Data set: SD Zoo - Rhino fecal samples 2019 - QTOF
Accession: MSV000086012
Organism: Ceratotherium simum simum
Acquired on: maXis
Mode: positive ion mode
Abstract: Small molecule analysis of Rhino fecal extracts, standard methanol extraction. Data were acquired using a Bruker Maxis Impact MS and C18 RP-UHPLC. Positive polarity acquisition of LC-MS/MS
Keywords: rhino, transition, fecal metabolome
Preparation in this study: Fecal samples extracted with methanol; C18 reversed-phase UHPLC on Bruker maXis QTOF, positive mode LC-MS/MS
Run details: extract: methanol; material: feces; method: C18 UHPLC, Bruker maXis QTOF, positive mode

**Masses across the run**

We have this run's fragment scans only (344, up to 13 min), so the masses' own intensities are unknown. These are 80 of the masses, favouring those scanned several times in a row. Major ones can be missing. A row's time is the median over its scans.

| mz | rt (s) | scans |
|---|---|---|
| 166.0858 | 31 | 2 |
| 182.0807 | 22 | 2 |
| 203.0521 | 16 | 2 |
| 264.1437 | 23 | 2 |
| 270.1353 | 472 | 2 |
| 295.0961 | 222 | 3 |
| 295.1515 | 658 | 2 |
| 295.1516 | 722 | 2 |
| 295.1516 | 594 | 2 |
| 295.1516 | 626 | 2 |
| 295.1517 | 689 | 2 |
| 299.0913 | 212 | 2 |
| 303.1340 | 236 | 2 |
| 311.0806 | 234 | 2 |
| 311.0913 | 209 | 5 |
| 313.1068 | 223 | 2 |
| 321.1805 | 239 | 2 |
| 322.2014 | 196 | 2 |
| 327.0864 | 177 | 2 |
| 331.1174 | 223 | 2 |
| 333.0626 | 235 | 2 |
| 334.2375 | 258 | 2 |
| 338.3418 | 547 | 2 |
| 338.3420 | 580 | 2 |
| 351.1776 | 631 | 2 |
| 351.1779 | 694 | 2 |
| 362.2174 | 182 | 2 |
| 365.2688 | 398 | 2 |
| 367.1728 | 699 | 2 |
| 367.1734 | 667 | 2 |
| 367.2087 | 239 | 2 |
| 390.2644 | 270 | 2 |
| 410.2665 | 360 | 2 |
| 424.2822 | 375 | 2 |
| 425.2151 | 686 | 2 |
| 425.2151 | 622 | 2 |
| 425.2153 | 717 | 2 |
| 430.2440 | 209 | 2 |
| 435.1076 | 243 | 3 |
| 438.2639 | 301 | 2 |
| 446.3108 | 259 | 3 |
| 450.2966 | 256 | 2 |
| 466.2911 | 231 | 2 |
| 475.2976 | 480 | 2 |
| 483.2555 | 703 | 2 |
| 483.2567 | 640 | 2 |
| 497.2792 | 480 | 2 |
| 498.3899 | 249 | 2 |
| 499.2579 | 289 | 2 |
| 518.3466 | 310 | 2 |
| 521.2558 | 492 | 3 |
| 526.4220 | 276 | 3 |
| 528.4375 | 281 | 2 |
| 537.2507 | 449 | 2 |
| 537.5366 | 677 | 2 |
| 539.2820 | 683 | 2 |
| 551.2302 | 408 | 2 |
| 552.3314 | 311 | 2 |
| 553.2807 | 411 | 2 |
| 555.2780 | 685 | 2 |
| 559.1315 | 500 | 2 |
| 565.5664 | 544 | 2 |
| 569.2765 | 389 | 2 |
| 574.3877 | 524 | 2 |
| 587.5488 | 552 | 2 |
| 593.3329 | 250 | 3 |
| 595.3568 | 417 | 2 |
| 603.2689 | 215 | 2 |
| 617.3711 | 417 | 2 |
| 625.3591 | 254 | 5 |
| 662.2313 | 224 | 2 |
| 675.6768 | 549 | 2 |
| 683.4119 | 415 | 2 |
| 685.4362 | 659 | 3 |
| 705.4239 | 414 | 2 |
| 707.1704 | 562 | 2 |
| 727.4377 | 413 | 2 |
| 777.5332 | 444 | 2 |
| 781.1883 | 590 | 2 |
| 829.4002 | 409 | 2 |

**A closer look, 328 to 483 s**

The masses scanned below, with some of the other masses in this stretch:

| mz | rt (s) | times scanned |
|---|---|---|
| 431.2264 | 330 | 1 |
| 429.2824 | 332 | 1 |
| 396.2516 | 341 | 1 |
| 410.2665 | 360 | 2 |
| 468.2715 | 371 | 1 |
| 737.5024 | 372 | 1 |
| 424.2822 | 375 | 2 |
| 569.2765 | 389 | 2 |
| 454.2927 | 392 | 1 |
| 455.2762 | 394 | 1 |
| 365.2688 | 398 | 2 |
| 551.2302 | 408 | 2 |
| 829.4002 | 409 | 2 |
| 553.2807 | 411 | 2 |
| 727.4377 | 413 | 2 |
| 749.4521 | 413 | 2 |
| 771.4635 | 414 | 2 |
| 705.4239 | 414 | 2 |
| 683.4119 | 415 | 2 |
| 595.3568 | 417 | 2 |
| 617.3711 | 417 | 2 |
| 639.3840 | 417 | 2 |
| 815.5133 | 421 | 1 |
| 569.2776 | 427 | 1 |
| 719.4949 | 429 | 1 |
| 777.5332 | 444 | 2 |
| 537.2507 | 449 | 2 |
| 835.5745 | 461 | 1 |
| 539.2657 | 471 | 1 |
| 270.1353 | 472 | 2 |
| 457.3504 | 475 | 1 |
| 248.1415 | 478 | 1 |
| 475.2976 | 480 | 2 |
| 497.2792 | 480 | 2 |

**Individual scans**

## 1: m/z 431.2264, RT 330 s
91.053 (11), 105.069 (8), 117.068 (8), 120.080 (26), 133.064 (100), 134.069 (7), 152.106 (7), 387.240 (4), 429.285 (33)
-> Fragments with one fitting formula: 120.080 C8H10N+, 105.069 C8H9+. Commonly read as 120.080 (phenylalanine immonium), though other structures fit. Formula: undetermined. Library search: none.

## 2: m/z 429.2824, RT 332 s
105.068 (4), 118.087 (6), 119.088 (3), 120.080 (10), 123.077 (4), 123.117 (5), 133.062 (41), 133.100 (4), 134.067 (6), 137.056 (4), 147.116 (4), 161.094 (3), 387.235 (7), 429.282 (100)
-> Mass differences fit C3H6 to 387.235. Fragments with one fitting formula: 147.116 C11H15+, 123.117 C9H15+, 120.080 C8H10N+, 118.087 C5H12NO2+. Commonly read as 120.080 (phenylalanine immonium), though other structures fit. Formula: undetermined. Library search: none.

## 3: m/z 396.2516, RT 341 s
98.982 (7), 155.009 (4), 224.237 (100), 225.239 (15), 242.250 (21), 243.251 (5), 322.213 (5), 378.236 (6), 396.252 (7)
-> Likely formula C18H38NO6P ([M+H]+, ion C18H39NO6P+). Estimated probability 0.79.
Assigned peaks: 396.252 C18H39NO6P+ (precursor); 378.236 C18H37NO5P+ (H2O lost); 322.213 C15H33NO4P+ (C3H6O2 lost); 224.237 C15H30N+; 155.009 C3H8O5P+

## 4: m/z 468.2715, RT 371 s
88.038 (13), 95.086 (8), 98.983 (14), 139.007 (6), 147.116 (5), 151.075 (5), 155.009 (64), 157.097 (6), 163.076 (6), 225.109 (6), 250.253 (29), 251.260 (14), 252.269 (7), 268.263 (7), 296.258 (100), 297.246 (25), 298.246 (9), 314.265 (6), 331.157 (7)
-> Tentatively the lipid LPS O-15:1 (C21H42NO8P, [M+H]+). Estimated probability 0.77.
Assigned peaks: 314.265 C18H36NO3+; 296.258 C18H34NO2+; 268.263 C17H34NO+; 252.269 C17H34N+; 250.253 C17H32N+; 225.109 C12H17O4+; 155.009 C3H8O5P+; 151.075 C9H11O2+; 147.116 C11H15+; 98.983 H4O4P+; 95.086 C7H11+; 88.038 C3H6NO2+

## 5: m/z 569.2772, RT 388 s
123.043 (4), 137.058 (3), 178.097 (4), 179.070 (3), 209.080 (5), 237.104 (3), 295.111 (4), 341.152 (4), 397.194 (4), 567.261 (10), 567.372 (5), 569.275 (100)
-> Tentative composition C33H37N4O5+. This scan alone may not settle the call. Estimated probability 0.75.
Assigned peaks: 569.275 C33H37N4O5+ (precursor); 397.194 C31H25+; 341.152 C24H21O2+; 295.111 C22H15O+; 179.070 C10H11O3+; 178.097 C9H12N3O+; 137.058 C8H9O2+; 123.043 C7H7O2+

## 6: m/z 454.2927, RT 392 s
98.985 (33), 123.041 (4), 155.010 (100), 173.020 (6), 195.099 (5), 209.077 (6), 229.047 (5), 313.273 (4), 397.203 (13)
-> Ion formula C21H45NO7P+; adduct and structure open. Estimated probability 0.93. Likely class: Glycerophospholipids. This scan alone may not settle the call.
Assigned peaks: 313.273 C19H37O3+; 195.099 C11H15O3+; 173.020 C3H10O6P+; 155.010 C3H8O5P+; 98.985 H4O4P+

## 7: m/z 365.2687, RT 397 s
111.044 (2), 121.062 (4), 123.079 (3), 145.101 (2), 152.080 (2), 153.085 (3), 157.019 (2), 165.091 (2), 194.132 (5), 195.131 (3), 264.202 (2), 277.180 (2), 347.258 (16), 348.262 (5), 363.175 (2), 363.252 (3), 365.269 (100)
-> Likely formula C22H36O4 ([M+H]+, ion C22H37O4+).

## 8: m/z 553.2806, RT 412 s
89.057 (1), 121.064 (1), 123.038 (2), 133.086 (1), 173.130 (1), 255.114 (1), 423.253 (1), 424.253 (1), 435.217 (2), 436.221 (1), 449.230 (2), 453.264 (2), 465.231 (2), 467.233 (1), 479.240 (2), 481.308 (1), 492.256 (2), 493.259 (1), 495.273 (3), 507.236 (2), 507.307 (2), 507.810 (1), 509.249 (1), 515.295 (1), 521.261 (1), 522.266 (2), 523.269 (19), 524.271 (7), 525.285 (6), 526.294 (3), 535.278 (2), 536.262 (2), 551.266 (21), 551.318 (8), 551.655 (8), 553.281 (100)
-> Mass differences fit CO to 525.285, CH2O to 523.269. Formula: undetermined. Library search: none.

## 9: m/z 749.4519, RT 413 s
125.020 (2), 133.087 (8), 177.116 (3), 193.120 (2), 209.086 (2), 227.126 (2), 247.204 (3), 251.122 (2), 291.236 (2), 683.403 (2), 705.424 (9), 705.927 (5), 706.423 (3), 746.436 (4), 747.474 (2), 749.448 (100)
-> Tentative composition C34H69O17+. This scan alone may not settle the call.

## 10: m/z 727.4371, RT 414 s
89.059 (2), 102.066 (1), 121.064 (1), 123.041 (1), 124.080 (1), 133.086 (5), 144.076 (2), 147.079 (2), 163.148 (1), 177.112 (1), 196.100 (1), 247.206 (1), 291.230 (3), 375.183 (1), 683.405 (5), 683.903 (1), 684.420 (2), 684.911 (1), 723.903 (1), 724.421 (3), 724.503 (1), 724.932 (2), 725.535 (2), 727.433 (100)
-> Fragments with one fitting formula: 163.148 C12H19+, 89.059 C4H9O2+. Commonly read as 89.059 (polyethylene glycol unit), though other structures fit. Formula: undetermined. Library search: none.

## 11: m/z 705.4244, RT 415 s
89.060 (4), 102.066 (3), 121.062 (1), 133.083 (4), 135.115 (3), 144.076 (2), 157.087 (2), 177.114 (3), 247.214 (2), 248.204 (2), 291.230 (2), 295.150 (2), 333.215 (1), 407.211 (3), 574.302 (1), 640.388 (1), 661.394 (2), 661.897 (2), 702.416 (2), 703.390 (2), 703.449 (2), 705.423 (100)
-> Tentative composition C32H65O16+. This scan alone may not settle the call.

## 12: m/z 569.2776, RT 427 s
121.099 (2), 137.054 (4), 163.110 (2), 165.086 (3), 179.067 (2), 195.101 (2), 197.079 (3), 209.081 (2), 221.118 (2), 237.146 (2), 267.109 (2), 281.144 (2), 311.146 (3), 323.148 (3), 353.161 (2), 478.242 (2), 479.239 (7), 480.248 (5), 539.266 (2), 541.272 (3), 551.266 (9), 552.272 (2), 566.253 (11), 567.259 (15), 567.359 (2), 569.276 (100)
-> Tentative composition C33H37N4O5+. This scan alone may not settle the call. Estimated probability 0.77.
Assigned peaks: 569.276 C33H37N4O5+ (precursor); 551.266 C33H35N4O4+ (H2O lost); 539.266 C32H35N4O4+ (CH2O lost); 479.239 C30H31N4O2+ (C3H6O3 lost); 323.148 C18H19N4O2+; 197.079 C10H13O4+; 195.101 C11H15O3+; 165.086 C5H13N2O4+; 137.054 C3H9N2O4+

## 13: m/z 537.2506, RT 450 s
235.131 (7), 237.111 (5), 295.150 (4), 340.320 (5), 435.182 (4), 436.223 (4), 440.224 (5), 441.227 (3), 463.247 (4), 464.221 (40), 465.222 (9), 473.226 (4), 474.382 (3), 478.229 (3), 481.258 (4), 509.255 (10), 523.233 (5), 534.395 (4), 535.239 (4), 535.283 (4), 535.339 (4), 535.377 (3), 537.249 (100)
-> [M+H]+ of C32H32N4O4; best candidate, uncertain: C=Cc1c2[nH]c(c1C)C=C1NC(=C3c4[nH]c(c(C)c4C(=O)C3C(=O)O)C=c3[nH]c(c(C=O)c3CC)=C2)C(C)C1C. Estimated probability 0.64.
Structure candidates for C32H32N4O4 [M+H]+, most likely first: C=Cc1c2[nH]c(c1C)C=C1NC(=C3c4[nH]c(c(C)c4C(=O)C3C(=O)O)C=c3[nH]c(c(C=O)c3CC)=C2)C(C)C1C: 64%; something else: 36%
Assigned peaks: 537.249 C32H33N4O4+ (precursor); 523.233 C31H31N4O4+ (CH2 lost); 509.255 C31H33N4O3+ (CO lost); 481.258 C30H33N4O2+ (C2O2 lost); 464.221 C31H30NO3+ (CH3N3O lost); 463.247 C30H31N4O+ (C2H2O3 lost); 441.227 C27H29N4O2+ (C5H4O2 lost); 435.182 C27H23N4O2+; 235.131 C14H19O3+

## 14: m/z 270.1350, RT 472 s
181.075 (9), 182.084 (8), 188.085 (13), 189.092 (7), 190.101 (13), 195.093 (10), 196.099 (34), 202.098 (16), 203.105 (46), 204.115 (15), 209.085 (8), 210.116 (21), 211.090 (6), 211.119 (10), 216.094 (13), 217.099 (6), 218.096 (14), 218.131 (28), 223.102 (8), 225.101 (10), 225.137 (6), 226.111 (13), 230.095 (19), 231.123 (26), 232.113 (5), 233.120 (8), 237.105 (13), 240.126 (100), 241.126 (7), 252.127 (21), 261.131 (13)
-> Candidate ion formulas, none certain: C13H21ClN3O+, score 0.22. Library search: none.

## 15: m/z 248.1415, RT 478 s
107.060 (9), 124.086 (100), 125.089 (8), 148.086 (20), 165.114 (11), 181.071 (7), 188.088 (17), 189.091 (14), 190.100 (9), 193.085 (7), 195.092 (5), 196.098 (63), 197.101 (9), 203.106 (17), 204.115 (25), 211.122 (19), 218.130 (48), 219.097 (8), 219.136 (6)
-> Probably not a sample metabolite as such: calcium adduct ion, CaC9H24N2O3+. Estimated probability 0.51.

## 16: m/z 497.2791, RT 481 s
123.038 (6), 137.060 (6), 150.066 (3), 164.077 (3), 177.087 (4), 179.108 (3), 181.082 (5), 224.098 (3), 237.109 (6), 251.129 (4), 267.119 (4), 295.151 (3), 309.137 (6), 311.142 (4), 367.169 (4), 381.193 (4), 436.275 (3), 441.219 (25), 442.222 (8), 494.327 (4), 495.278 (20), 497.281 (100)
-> Tentative composition C24H41N4O5S+. This scan alone may not settle the call.

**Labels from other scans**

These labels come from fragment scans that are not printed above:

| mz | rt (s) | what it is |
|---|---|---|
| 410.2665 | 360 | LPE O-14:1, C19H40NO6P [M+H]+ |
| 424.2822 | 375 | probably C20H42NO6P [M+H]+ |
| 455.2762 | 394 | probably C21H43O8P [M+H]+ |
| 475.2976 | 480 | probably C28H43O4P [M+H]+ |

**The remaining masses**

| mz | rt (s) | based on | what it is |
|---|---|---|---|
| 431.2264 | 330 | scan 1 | unknown |
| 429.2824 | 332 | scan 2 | unknown |
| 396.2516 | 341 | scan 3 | probably C18H38NO6P [M+H]+ |
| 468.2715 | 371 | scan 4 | tentatively LPS O-15:1, C21H42NO8P [M+H]+ |
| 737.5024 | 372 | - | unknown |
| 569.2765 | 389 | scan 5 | tentatively C33H37N4O5+ |
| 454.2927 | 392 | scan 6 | probably C21H45NO7P+ |
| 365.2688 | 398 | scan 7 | probably C22H36O4 [M+H]+ |
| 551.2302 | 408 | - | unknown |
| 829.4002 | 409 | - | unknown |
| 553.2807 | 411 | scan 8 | unknown |
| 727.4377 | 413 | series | likely a PEG-type polymer or detergent, in a series with steps of C2H4O |
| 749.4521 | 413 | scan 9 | tentatively C34H69O17+, in a PEG-type series, so probably a contaminant |
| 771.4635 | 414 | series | likely a PEG-type polymer or detergent, in a series with steps of C2H4O |
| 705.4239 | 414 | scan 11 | tentatively C32H65O16+, in a PEG-type series, so probably a contaminant |
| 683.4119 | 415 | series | likely a PEG-type polymer or detergent, in a series with steps of C2H4O |
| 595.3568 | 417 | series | likely a PEG-type polymer or detergent, in a series with steps of C2H4O |
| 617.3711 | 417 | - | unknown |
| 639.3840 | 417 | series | likely a PEG-type polymer or detergent, in a series with steps of C2H4O |
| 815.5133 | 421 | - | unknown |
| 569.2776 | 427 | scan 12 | tentatively C33H37N4O5+ |
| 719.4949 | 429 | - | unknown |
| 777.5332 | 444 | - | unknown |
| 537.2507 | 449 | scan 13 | tentatively C=Cc1c2[nH]c(c1C)C=C1NC(=C3c4[nH]c(c(C)c4C(=O)C3C(=O)O)C=c3[nH]c(c(C=O)c3CC)=C2)C(C)C1C, C32H32N4O4 [M+H]+ |
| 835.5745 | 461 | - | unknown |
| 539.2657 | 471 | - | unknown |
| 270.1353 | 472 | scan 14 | unknown |
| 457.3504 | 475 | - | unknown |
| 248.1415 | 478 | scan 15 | probably a calcium adduct ion |
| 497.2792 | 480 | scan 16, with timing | tentatively C24H41N4O5S+, though it may just be [M+Na]+ of the molecule that gives 475.2976 (C28H43O4P) |